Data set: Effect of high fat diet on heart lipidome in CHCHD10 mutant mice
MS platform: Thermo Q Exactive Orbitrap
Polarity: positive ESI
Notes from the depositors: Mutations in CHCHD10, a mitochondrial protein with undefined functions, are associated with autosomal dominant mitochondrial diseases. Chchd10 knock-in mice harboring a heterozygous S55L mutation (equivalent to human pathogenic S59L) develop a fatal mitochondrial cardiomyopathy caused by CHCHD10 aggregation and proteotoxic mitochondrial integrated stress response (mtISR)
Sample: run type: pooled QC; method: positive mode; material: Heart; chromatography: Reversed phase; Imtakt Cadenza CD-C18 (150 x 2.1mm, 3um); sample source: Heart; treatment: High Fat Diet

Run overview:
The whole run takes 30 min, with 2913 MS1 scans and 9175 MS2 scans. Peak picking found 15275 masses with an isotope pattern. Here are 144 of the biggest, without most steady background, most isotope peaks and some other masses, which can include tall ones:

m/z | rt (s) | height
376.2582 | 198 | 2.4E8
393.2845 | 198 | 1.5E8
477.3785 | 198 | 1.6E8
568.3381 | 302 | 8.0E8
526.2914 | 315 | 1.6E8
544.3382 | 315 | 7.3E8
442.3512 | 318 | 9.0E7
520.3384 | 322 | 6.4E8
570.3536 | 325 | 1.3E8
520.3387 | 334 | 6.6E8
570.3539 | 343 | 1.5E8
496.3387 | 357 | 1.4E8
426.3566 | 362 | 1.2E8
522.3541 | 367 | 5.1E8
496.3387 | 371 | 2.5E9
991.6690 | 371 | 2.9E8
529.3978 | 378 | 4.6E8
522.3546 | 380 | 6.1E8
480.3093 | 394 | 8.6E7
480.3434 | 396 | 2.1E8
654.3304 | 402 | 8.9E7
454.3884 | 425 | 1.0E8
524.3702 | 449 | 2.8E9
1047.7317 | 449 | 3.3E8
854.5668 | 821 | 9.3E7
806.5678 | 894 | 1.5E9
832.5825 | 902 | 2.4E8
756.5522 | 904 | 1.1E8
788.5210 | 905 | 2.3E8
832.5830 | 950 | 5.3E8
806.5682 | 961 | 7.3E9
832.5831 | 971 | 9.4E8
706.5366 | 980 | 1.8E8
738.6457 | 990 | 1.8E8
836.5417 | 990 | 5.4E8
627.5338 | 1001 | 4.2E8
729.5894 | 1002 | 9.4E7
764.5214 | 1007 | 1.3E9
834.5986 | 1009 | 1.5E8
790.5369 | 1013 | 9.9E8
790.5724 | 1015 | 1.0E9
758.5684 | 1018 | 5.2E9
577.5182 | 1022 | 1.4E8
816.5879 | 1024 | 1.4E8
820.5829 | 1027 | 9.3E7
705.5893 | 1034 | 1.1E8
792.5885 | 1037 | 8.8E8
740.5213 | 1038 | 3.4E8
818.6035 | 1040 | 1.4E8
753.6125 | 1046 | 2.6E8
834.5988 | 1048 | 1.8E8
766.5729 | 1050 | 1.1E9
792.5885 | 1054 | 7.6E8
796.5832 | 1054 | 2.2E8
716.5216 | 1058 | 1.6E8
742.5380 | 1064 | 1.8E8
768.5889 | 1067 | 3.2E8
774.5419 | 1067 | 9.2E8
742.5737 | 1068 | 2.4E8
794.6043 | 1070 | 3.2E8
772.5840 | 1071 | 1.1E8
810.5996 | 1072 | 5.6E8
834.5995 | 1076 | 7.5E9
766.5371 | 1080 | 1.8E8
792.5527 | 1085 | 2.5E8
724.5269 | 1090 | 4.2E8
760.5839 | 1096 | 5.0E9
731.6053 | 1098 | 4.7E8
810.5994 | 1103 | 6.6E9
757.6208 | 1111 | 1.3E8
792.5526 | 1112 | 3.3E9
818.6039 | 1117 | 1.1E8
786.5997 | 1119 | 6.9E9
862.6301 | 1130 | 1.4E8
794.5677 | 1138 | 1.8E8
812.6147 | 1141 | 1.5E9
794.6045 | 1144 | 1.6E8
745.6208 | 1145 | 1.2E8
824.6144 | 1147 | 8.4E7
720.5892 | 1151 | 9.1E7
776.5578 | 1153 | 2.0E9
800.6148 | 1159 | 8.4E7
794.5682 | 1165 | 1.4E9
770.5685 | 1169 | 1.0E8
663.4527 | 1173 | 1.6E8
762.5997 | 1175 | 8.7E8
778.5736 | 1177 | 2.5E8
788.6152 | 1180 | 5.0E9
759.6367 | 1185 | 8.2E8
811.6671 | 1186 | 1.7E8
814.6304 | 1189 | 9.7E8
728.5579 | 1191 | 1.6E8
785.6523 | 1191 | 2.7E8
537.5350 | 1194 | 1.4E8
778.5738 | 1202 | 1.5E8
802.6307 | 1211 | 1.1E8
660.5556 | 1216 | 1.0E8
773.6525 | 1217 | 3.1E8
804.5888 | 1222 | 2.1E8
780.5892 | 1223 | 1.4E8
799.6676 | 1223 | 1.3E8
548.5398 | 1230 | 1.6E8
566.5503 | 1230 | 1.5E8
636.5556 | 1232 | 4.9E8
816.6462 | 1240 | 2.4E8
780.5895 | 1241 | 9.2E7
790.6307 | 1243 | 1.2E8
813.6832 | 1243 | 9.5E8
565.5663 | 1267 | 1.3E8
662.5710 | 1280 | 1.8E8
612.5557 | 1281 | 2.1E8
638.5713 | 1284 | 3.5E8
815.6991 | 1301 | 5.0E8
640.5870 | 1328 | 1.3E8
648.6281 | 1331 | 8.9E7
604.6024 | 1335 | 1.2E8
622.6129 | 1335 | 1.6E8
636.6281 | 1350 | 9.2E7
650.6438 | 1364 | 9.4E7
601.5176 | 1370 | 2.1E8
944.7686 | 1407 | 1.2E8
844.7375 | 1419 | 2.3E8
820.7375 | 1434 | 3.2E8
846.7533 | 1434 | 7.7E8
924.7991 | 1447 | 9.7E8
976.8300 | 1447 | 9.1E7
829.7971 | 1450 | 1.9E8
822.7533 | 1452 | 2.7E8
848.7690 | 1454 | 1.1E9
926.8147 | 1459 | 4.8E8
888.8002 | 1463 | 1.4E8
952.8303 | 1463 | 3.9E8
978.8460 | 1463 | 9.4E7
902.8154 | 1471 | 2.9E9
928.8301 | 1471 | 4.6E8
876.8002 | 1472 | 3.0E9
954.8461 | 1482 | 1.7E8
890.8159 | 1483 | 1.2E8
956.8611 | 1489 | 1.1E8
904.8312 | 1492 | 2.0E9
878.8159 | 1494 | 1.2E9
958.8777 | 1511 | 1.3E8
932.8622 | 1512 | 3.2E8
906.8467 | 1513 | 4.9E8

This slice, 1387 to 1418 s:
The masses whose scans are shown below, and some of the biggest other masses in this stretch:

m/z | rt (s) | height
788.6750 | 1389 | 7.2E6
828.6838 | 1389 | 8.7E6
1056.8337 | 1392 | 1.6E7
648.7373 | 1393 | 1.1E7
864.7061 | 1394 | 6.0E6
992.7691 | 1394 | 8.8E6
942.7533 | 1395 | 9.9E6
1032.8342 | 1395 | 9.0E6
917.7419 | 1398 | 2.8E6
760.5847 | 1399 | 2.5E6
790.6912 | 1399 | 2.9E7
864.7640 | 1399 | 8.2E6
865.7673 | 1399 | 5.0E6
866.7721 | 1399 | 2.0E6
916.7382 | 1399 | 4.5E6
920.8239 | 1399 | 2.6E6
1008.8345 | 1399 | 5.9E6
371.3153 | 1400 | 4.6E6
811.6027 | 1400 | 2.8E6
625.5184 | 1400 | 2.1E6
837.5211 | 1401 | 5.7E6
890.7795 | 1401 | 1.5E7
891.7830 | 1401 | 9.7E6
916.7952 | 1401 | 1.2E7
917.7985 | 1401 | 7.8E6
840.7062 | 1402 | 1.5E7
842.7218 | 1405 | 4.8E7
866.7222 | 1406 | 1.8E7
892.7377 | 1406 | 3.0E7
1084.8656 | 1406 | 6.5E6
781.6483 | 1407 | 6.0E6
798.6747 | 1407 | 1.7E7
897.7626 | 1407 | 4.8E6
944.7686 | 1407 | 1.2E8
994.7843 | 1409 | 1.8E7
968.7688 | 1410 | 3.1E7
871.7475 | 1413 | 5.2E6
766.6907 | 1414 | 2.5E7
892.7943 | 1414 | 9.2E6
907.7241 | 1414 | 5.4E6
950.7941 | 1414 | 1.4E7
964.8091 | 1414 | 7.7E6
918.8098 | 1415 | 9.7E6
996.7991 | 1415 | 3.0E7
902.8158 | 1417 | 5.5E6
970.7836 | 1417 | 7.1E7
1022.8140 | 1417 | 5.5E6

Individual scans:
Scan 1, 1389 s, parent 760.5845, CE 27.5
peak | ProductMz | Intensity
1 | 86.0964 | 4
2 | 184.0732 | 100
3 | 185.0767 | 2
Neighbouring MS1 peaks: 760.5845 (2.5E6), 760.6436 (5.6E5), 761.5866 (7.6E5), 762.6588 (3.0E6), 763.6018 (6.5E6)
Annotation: Likely formula C42H82NO8P ([M+H]+, ion C42H83NO8P+).

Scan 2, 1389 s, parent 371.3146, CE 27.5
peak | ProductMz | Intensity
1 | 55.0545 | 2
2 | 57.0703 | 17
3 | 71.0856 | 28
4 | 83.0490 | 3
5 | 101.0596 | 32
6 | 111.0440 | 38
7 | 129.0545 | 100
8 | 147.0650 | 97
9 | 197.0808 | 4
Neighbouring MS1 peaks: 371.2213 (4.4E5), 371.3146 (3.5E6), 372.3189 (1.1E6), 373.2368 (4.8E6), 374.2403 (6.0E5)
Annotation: Di(2-ethylhexyl) adipate, C22H42O4, [M+H]+, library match (level 2). SMILES CCCCC(CC)COC(=O)CCCCC(=O)OCC(CC)CCCC.
Peak formulas, by exact mass:
- m/z 147.0650 C6H11O4+
- m/z 129.0545 C6H9O3+
- m/z 111.0440 C6H7O2+
- m/z 101.0596 C5H9O2+
- m/z 71.0856 C5H11+
- m/z 57.0703 C4H9+ (piece *CCCC)
- m/z 55.0545 C4H7+

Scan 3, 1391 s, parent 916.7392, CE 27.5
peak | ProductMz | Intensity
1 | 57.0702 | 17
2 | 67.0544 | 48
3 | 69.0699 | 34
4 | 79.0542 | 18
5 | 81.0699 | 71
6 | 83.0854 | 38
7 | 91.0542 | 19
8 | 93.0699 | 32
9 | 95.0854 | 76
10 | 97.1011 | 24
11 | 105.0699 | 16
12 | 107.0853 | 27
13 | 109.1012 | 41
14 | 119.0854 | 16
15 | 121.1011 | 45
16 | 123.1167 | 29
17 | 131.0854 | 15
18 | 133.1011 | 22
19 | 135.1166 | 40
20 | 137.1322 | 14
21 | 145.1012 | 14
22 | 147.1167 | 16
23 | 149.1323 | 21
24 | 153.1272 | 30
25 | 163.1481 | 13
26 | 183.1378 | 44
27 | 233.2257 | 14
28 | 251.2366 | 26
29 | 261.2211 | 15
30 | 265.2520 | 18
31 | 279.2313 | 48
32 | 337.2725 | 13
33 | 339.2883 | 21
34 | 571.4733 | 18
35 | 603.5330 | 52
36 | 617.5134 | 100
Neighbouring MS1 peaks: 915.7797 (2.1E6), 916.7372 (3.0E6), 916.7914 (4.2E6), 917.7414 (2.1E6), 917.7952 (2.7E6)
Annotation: Tentative composition C59H98NO6+. The spectrum may be mixed.
Peak formulas, by exact mass:
- m/z 617.5134 C39H69O5+
- m/z 603.5330 C39H71O4+
- m/z 571.4733 C37H63O4+
- m/z 339.2883 C21H39O3+
- m/z 337.2725 C21H37O3+
- m/z 279.2313 C18H31O2+
- m/z 265.2520 C18H33O+
- m/z 261.2211 C18H29O+
- m/z 251.2366 C17H31O+
- m/z 233.2257 C17H29+
- m/z 183.1378 C11H19O2+
- m/z 163.1481 C12H19+
- m/z 153.1272 C10H17O+
- m/z 149.1323 C11H17+
- m/z 147.1167 C11H15+
- m/z 145.1012 C11H13+
- m/z 137.1322 C10H17+
- m/z 135.1166 C10H15+
- m/z 133.1011 C10H13+
- m/z 131.0854 C10H11+
- m/z 123.1167 C9H15+
- m/z 121.1011 C9H13+
- m/z 119.0854 C9H11+
- m/z 109.1012 C8H13+
- m/z 107.0853 C8H11+
- m/z 105.0699 C8H9+
- m/z 97.1011 C7H13+
- m/z 95.0854 C7H11+
- m/z 93.0699 C7H9+
- m/z 91.0542 C7H7+
- m/z 83.0854 C6H11+
- m/z 81.0699 C6H9+
- m/z 79.0542 C6H7+
- m/z 69.0699 C5H9+
- m/z 67.0544 C5H7+
- m/z 57.0702 C4H9+

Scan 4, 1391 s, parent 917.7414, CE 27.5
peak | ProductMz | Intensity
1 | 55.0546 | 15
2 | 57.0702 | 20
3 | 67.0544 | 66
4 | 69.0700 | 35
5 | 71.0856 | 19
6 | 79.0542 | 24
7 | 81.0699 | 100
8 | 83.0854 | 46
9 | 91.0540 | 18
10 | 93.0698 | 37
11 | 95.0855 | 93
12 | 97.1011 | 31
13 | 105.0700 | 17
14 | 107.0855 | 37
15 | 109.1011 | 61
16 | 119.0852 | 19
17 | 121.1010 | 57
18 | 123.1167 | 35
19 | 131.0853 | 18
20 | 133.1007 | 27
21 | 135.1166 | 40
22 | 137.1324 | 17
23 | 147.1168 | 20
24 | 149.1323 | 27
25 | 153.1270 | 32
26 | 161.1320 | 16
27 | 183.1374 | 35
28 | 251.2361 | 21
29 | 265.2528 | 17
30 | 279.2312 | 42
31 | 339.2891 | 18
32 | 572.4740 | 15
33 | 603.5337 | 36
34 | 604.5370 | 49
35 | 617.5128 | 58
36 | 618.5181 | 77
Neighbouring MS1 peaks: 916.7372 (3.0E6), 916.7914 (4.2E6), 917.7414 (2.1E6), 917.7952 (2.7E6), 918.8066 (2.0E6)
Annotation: Low-mass fragments fit 161.1320 C12H17+, 153.1270 C10H17O+, 149.1323 C11H17+, 147.1168 C11H15+, 137.1324 C10H17+, 135.1166 C10H15+, 133.1007 C10H13+, 131.0853 C10H11+, 123.1167 C9H15+, 121.1010 C9H13+, 119.0852 C9H11+, 109.1011 C8H13+, 107.0855 C8H11+, 105.0700 C8H9+, 97.1011 C7H13+, 95.0855 C7H11+, 93.0698 C7H9+, 91.0540 C7H7+, 83.0854 C6H11+, 81.0699 C6H9+, 79.0542 C6H7+, 71.0856 C5H11+, 69.0700 C5H9+, 67.0544 C5H7+, 57.0702 C4H9+, 55.0546 C4H7+. Often a marker: 91.0540 (benzyl or tropylium); isomers are possible. The spectrum may be mixed.

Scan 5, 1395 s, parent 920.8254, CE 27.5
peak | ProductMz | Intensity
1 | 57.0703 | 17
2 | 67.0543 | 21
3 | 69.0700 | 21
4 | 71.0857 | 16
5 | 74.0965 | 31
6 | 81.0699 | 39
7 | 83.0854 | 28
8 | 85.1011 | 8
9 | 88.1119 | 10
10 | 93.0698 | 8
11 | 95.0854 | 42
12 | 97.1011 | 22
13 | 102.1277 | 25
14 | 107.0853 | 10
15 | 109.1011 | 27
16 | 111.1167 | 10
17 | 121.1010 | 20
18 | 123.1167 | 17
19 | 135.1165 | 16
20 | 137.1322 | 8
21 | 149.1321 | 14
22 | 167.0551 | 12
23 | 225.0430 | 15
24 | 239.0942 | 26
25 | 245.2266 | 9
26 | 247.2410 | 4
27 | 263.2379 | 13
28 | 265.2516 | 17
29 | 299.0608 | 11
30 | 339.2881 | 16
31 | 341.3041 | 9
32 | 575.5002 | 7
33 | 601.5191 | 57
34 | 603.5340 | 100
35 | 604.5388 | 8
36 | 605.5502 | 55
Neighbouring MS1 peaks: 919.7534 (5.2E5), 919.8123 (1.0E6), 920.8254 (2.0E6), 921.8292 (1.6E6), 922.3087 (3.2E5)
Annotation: Tentative composition C57H110NO7+. This scan alone may not settle the call.
Peak formulas, by exact mass:
- m/z 605.5502 C39H73O4+
- m/z 603.5340 C39H71O4+
- m/z 341.3041 C21H41O3+
- m/z 339.2881 C21H39O3+
- m/z 265.2516 C18H33O+
- m/z 247.2410 C18H31+
- m/z 245.2266 C18H29+
- m/z 167.0551 C5H11O6+
- m/z 149.1321 C11H17+
- m/z 137.1322 C10H17+
- m/z 135.1165 C10H15+
- m/z 123.1167 C9H15+
- m/z 121.1010 C9H13+
- m/z 111.1167 C8H15+
- m/z 109.1011 C8H13+
- m/z 107.0853 C8H11+
- m/z 97.1011 C7H13+
- m/z 95.0854 C7H11+
- m/z 93.0698 C7H9+
- m/z 85.1011 C6H13+
- m/z 83.0854 C6H11+
- m/z 81.0699 C6H9+
- m/z 71.0857 C5H11+
- m/z 69.0700 C5H9+
- m/z 67.0543 C5H7+
- m/z 57.0703 C4H9+

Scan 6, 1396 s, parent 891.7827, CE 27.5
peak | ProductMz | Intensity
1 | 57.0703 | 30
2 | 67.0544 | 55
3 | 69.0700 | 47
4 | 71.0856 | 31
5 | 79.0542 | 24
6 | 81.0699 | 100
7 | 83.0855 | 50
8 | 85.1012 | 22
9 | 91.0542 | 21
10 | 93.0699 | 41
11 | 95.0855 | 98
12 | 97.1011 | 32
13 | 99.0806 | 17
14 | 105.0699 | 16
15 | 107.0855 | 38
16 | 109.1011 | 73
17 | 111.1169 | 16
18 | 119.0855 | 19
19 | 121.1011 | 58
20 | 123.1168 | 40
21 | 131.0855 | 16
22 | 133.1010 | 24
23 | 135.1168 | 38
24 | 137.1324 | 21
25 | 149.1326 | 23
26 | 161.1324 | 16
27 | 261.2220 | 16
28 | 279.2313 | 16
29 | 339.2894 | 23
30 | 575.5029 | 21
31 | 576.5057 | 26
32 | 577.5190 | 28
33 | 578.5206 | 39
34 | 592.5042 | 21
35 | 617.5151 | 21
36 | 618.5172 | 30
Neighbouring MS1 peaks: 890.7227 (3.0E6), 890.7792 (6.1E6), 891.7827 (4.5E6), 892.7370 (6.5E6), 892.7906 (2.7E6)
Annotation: Tentative composition C55H104NO7+.

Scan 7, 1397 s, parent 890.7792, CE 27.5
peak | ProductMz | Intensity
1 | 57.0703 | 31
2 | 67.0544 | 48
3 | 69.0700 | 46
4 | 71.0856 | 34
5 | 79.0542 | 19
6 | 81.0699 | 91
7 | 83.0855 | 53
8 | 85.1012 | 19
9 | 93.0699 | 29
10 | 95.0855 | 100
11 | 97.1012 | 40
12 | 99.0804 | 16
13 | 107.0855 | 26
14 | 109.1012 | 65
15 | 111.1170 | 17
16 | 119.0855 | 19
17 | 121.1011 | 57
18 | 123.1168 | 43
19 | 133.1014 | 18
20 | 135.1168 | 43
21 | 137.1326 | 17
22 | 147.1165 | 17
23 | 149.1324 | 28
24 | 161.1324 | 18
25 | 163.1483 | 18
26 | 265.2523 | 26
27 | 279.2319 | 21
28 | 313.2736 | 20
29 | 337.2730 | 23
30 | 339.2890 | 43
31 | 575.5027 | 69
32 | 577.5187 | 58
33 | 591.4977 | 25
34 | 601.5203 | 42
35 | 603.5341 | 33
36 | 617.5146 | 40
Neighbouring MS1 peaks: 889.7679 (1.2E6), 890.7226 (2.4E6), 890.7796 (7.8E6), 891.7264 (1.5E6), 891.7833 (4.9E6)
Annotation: Likely formula C55H100O7 ([M+NH4]+, ion C55H104NO7+).
Peak formulas, by exact mass:
- m/z 617.5146 C39H69O5+
- m/z 603.5341 C39H71O4+
- m/z 601.5203 C39H69O4+
- m/z 591.4977 C37H67O5+
- m/z 577.5187 C37H69O4+
- m/z 575.5027 C37H67O4+
- m/z 339.2890 C21H39O3+
- m/z 337.2730 C21H37O3+
- m/z 313.2736 C19H37O3+
- m/z 279.2319 C18H31O2+
- m/z 265.2523 C18H33O+
- m/z 163.1483 C12H19+
- m/z 161.1324 C12H17+
- m/z 149.1324 C11H17+
- m/z 147.1165 C11H15+
- m/z 137.1326 C10H17+
- m/z 135.1168 C10H15+
- m/z 133.1014 C10H13+
- m/z 123.1168 C9H15+
- m/z 121.1011 C9H13+
- m/z 119.0855 C9H11+
- m/z 111.1170 C8H15+
- m/z 109.1012 C8H13+
- m/z 107.0855 C8H11+
- m/z 99.0804 C6H11O+
- m/z 97.1012 C7H13+
- m/z 95.0855 C7H11+
- m/z 93.0699 C7H9+
- m/z 85.1012 C6H13+
- m/z 83.0855 C6H11+
- m/z 81.0699 C6H9+
- m/z 79.0542 C6H7+
- m/z 71.0856 C5H11+
- m/z 69.0700 C5H9+
- m/z 67.0544 C5H7+
- m/z 57.0703 C4H9+

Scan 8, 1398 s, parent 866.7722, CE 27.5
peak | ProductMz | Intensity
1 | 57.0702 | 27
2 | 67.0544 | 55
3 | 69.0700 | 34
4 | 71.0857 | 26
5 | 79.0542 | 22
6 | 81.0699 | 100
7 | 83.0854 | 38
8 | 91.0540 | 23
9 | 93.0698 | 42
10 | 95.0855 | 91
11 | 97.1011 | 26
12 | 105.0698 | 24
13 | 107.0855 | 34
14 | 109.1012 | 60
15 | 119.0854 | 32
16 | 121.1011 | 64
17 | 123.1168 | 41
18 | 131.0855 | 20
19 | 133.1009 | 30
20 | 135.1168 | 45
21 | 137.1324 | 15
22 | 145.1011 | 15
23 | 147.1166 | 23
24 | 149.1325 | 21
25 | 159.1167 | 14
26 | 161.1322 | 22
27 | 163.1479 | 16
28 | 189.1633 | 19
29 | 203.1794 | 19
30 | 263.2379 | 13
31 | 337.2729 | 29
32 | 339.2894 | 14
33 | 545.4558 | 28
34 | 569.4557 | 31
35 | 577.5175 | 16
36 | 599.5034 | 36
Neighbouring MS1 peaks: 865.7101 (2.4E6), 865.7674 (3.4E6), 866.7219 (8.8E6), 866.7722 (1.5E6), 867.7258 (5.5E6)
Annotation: Tentative composition C53H102NO7+. The spectrum may be mixed.

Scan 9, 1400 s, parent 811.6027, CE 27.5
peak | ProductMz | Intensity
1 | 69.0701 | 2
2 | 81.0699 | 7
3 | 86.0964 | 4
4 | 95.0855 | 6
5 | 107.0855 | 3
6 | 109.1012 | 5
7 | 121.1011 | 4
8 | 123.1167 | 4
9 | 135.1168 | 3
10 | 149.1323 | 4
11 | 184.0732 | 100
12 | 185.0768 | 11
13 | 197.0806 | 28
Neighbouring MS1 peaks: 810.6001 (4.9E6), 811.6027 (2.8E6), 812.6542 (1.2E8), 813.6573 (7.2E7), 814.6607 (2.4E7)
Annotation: Lipid PC 38:4 (C46H84NO8P, [M+H]+); chains and positions are not fixed. What was isolated is the M+1 isotope of that ion.

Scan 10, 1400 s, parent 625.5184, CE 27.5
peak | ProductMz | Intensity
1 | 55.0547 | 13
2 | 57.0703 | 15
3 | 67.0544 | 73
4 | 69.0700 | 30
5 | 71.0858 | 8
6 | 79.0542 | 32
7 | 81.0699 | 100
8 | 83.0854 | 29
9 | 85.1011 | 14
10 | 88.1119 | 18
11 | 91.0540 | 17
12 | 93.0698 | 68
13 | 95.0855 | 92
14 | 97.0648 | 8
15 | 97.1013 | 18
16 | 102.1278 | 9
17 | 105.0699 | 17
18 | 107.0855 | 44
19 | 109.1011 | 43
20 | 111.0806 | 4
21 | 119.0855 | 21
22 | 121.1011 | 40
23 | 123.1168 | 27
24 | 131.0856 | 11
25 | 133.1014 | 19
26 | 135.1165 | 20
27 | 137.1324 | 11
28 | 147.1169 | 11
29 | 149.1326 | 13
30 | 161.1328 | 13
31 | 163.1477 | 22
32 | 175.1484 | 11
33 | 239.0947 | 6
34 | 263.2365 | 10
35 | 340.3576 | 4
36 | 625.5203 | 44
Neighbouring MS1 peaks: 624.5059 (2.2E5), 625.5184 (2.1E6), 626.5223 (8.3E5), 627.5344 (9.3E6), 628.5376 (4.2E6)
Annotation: Likely formula C41H70O5 ([M+H-H2O]+, ion C41H69O4+).
Peak formulas, by exact mass:
- m/z 625.5203 C41H69O4+ (precursor)
- m/z 263.2365 C18H31O+
- m/z 175.1484 C13H19+
- m/z 163.1477 C12H19+
- m/z 161.1328 C12H17+
- m/z 149.1326 C11H17+
- m/z 147.1169 C11H15+
- m/z 137.1324 C10H17+
- m/z 135.1165 C10H15+
- m/z 133.1014 C10H13+
- m/z 131.0856 C10H11+
- m/z 123.1168 C9H15+
- m/z 121.1011 C9H13+
- m/z 119.0855 C9H11+
- m/z 111.0806 C7H11O+
- m/z 109.1011 C8H13+
- m/z 107.0855 C8H11+
- m/z 105.0699 C8H9+
- m/z 97.1013 C7H13+
- m/z 97.0648 C6H9O+
- m/z 95.0855 C7H11+
- m/z 93.0698 C7H9+
- m/z 91.0540 C7H7+
- m/z 85.1011 C6H13+
- m/z 83.0854 C6H11+
- m/z 81.0699 C6H9+
- m/z 79.0542 C6H7+
- m/z 71.0858 C5H11+
- m/z 69.0700 C5H9+
- m/z 67.0544 C5H7+
- m/z 57.0703 C4H9+
- m/z 55.0547 C4H7+

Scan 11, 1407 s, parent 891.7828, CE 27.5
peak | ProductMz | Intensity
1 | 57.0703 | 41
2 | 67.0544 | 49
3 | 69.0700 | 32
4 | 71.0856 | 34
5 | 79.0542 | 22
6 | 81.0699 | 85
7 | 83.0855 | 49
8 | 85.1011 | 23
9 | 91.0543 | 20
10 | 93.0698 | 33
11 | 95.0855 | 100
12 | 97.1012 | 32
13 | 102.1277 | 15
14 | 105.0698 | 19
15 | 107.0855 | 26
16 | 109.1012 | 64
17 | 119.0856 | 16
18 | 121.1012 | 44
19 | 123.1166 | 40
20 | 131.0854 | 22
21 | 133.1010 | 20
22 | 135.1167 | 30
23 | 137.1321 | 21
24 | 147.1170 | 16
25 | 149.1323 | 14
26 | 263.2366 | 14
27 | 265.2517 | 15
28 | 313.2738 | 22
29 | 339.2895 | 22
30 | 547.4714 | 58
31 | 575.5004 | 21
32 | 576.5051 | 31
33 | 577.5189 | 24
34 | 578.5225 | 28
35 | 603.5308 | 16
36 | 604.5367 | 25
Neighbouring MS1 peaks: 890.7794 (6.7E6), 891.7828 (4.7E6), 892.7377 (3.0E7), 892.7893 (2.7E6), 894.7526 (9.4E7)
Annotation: Tentative composition C55H104NO7+.

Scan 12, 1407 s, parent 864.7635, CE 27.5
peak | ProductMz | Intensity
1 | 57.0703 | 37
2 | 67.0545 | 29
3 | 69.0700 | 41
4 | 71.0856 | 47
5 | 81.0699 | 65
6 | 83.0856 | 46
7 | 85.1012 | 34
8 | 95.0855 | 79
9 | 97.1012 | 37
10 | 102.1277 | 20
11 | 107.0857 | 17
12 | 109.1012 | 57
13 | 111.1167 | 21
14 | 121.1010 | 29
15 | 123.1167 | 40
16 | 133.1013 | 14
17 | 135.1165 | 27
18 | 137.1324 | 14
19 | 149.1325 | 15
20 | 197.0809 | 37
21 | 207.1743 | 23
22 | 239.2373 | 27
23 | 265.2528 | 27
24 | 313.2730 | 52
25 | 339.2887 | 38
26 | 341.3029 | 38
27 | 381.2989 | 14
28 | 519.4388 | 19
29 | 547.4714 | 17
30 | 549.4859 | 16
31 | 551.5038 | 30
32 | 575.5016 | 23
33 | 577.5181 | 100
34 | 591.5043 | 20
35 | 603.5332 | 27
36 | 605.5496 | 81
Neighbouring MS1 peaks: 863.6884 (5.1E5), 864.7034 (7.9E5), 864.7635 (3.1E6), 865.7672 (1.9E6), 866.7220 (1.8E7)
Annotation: Tentative composition C53H102NO7+. This scan alone may not settle the call.
Peak formulas, by exact mass:
- m/z 605.5496 C39H73O4+
- m/z 603.5332 C39H71O4+
- m/z 577.5181 C37H69O4+
- m/z 575.5016 C37H67O4+
- m/z 551.5038 C35H67O4+
- m/z 549.4859 C35H65O4+
- m/z 547.4714 C35H63O4+
- m/z 519.4388 C33H59O4+
- m/z 381.2989 C23H41O4+
- m/z 339.2887 C21H39O3+
- m/z 313.2730 C19H37O3+
- m/z 265.2528 C18H33O+
- m/z 239.2373 C16H31O+
- m/z 207.1743 C14H23O+
- m/z 197.0809 C10H13O4+
- m/z 149.1325 C11H17+
- m/z 137.1324 C10H17+
- m/z 135.1165 C10H15+
- m/z 133.1013 C10H13+
- m/z 123.1167 C9H15+
- m/z 121.1010 C9H13+
- m/z 111.1167 C8H15+
- m/z 109.1012 C8H13+
- m/z 107.0857 C8H11+
- m/z 97.1012 C7H13+
- m/z 95.0855 C7H11+
- m/z 85.1012 C6H13+
- m/z 83.0856 C6H11+
- m/z 81.0699 C6H9+
- m/z 71.0856 C5H11+
- m/z 69.0700 C5H9+
- m/z 67.0545 C5H7+
- m/z 57.0703 C4H9+

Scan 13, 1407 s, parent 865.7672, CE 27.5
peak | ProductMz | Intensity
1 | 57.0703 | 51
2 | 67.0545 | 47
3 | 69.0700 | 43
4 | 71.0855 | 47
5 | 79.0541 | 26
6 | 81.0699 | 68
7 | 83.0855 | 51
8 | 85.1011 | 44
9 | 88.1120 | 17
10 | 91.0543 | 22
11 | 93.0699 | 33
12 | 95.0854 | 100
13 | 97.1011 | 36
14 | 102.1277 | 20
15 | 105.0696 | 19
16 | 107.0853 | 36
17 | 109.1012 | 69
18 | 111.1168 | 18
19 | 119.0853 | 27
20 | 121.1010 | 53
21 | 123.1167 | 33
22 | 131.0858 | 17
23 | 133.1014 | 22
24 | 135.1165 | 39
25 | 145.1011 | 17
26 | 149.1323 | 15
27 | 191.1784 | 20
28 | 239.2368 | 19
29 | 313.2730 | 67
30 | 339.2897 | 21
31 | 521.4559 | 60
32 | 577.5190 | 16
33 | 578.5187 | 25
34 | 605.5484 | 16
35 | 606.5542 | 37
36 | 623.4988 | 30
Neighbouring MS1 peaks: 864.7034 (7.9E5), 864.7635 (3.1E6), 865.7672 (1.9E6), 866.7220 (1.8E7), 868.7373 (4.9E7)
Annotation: Tentative composition C53H102NO7+. What was isolated is the M+1 isotope of that ion.

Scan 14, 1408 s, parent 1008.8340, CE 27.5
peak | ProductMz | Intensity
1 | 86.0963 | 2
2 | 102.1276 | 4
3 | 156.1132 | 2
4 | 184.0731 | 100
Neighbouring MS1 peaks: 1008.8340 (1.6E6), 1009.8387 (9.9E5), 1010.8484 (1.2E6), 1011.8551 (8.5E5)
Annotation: Probably PC 52:3, C60H114NO8P, as [M+H]+.
Peak formulas, by exact mass:
- m/z 102.1276 C6H16N+

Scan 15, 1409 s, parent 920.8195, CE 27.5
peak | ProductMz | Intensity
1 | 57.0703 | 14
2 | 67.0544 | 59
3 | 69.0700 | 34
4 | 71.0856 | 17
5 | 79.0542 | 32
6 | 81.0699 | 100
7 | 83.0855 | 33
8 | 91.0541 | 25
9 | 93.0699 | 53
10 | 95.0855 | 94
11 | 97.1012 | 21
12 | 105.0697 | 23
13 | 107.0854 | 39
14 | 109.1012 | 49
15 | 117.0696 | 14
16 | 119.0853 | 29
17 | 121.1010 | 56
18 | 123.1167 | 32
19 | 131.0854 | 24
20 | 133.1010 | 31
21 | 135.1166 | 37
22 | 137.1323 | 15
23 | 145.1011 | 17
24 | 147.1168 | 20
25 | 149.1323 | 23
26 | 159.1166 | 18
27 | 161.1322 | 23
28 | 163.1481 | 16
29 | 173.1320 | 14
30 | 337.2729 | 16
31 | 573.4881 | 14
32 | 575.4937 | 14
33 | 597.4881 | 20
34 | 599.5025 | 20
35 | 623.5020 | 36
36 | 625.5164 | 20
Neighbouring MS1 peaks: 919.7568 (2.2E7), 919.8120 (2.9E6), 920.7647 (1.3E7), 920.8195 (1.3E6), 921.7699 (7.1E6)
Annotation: Tentative composition C57H108NO7+. The spectrum may be mixed.

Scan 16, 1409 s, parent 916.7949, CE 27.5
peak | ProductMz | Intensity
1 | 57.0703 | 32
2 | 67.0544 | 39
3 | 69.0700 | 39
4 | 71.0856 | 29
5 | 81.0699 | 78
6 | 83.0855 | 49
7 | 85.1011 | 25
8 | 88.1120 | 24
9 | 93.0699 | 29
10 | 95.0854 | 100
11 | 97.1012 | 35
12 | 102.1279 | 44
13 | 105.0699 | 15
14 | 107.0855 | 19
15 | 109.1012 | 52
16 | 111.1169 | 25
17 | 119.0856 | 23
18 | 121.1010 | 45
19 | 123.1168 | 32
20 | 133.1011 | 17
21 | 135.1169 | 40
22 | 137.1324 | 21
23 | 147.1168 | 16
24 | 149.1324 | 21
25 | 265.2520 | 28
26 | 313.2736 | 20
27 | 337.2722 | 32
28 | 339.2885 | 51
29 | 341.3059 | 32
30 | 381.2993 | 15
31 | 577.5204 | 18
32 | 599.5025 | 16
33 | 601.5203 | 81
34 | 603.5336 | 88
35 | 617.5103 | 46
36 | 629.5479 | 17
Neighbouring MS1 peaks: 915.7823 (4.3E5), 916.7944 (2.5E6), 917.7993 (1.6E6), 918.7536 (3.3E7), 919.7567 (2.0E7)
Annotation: Tentative composition C57H106NO7+. Likely class: Glycerolipids.
Peak formulas, by exact mass:
- m/z 629.5479 C41H73O4+
- m/z 603.5336 C39H71O4+
- m/z 601.5203 C39H69O4+
- m/z 599.5025 C39H67O4+
- m/z 577.5204 C37H69O4+
- m/z 381.2993 C23H41O4+
- m/z 341.3059 C21H41O3+
- m/z 339.2885 C21H39O3+
- m/z 337.2722 C21H37O3+
- m/z 313.2736 C19H37O3+
- m/z 265.2520 C18H33O+
- m/z 149.1324 C11H17+
- m/z 147.1168 C11H15+
- m/z 137.1324 C10H17+
- m/z 135.1169 C10H15+
- m/z 133.1011 C10H13+
- m/z 123.1168 C9H15+
- m/z 121.1010 C9H13+
- m/z 119.0856 C9H11+
- m/z 111.1169 C8H15+
- m/z 109.1012 C8H13+
- m/z 107.0855 C8H11+
- m/z 105.0699 C8H9+
- m/z 97.1012 C7H13+
- m/z 95.0854 C7H11+
- m/z 93.0699 C7H9+
- m/z 85.1011 C6H13+
- m/z 83.0855 C6H11+
- m/z 81.0699 C6H9+
- m/z 71.0856 C5H11+
- m/z 69.0700 C5H9+
- m/z 67.0544 C5H7+
- m/z 57.0703 C4H9+

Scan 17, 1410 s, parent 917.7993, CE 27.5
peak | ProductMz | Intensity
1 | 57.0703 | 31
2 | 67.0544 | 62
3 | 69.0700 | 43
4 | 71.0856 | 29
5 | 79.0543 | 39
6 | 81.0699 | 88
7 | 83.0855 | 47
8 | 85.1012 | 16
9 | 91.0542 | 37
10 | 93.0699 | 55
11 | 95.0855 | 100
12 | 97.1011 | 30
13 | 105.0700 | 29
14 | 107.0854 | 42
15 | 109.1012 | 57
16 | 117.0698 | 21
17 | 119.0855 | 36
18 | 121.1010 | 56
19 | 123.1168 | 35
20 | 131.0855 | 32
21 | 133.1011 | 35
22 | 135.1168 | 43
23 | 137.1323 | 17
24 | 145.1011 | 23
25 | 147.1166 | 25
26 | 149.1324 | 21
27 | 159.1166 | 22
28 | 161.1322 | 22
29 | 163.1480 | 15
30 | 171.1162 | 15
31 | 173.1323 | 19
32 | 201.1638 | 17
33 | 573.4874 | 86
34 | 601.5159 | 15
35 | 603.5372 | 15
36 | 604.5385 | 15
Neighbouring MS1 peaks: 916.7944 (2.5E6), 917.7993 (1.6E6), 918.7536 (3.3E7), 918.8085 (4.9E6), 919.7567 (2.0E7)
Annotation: Tentative composition C57H106NO7+.

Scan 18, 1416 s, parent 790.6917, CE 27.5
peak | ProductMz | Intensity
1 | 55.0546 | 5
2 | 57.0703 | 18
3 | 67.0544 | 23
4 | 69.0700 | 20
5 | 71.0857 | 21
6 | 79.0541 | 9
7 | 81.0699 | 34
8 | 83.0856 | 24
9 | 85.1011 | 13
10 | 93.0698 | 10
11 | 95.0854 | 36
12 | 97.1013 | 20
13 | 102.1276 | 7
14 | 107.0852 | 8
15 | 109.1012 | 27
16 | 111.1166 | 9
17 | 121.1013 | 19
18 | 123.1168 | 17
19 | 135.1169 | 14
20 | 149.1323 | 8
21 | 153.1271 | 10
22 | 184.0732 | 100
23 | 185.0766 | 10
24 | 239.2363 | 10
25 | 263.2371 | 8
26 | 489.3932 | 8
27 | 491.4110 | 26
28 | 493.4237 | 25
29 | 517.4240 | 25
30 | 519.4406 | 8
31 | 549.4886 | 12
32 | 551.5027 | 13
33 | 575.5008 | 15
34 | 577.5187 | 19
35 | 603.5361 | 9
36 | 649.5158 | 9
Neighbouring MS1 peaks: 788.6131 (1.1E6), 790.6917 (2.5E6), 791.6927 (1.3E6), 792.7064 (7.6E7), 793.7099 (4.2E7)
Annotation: Lipid: TG 46:3 (C49H88O6, [M+NH4]+). Sum composition; the individual chains are not resolved.
Peak formulas, by exact mass:
- m/z 603.5361 C39H71O4+
- m/z 577.5187 C37H69O4+
- m/z 575.5008 C37H67O4+
- m/z 551.5027 C35H67O4+
- m/z 549.4886 C35H65O4+
- m/z 519.4406 C33H59O4+
- m/z 517.4240 C33H57O4+
- m/z 493.4237 C31H57O4+
- m/z 491.4110 C31H55O4+
- m/z 489.3932 C31H53O4+
- m/z 263.2371 C18H31O+
- m/z 239.2363 C16H31O+
- m/z 153.1271 C10H17O+
- m/z 149.1323 C11H17+
- m/z 135.1169 C10H15+
- m/z 123.1168 C9H15+
- m/z 121.1013 C9H13+
- m/z 111.1166 C8H15+
- m/z 109.1012 C8H13+
- m/z 107.0852 C8H11+
- m/z 102.1276 C6H16N+
- m/z 97.1013 C7H13+
- m/z 95.0854 C7H11+
- m/z 93.0698 C7H9+
- m/z 85.1011 C6H13+
- m/z 83.0856 C6H11+
- m/z 81.0699 C6H9+
- m/z 79.0541 C6H7+
- m/z 71.0857 C5H11+
- m/z 69.0700 C5H9+
- m/z 67.0544 C5H7+
- m/z 57.0703 C4H9+
- m/z 55.0546 C4H7+

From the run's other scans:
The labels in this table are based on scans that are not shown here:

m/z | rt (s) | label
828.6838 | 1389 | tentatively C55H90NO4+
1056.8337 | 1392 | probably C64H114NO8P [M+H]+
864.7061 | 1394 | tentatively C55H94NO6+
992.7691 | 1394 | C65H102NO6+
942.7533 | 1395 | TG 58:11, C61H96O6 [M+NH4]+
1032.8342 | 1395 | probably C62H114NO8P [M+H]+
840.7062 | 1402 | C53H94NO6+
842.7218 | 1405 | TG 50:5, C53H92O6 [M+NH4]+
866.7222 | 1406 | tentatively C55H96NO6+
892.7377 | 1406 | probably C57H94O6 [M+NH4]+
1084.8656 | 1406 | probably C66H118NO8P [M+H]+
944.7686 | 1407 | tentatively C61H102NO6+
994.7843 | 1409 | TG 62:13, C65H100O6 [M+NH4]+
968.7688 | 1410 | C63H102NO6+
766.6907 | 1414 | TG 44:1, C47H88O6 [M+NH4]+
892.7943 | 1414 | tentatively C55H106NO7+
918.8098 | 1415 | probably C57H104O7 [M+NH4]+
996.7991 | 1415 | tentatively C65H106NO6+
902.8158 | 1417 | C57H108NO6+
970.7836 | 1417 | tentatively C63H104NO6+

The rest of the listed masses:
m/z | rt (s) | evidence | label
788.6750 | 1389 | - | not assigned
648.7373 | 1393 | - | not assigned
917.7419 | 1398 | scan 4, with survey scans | probably an isotope peak of 916.7382
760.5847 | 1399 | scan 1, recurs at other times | probably C42H82NO8P [M+H]+ (perhaps background, or a peak's tail)
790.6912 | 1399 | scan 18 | TG 46:3, C49H88O6 [M+NH4]+
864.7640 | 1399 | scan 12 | tentatively C53H102NO7+
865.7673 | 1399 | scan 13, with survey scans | probably an isotope peak of 864.7640
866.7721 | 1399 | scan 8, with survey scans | probably an isotope peak of 864.7640
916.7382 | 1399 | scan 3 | tentatively C59H98NO6+ (the spectrum may be mixed)
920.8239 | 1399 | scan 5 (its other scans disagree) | tentatively C57H110NO7+
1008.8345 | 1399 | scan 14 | likely PC 52:3, C60H114NO8P [M+H]+
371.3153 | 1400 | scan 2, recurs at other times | putatively Di(2-ethylhexyl) adipate, C22H42O4 [M+H]+, usually a lab contaminant (perhaps background, or a peak's tail)
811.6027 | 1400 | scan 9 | perhaps an isotope peak of C46H85NO8P+
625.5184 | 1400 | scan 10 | probably C41H70O5 [M+H-H2O]+
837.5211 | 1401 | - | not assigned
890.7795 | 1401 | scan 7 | probably C55H100O7 [M+NH4]+
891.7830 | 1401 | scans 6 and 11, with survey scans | probably an isotope peak of 890.7795
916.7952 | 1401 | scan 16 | tentatively C57H106NO7+
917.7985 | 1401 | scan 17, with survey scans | probably an isotope peak of 916.7952
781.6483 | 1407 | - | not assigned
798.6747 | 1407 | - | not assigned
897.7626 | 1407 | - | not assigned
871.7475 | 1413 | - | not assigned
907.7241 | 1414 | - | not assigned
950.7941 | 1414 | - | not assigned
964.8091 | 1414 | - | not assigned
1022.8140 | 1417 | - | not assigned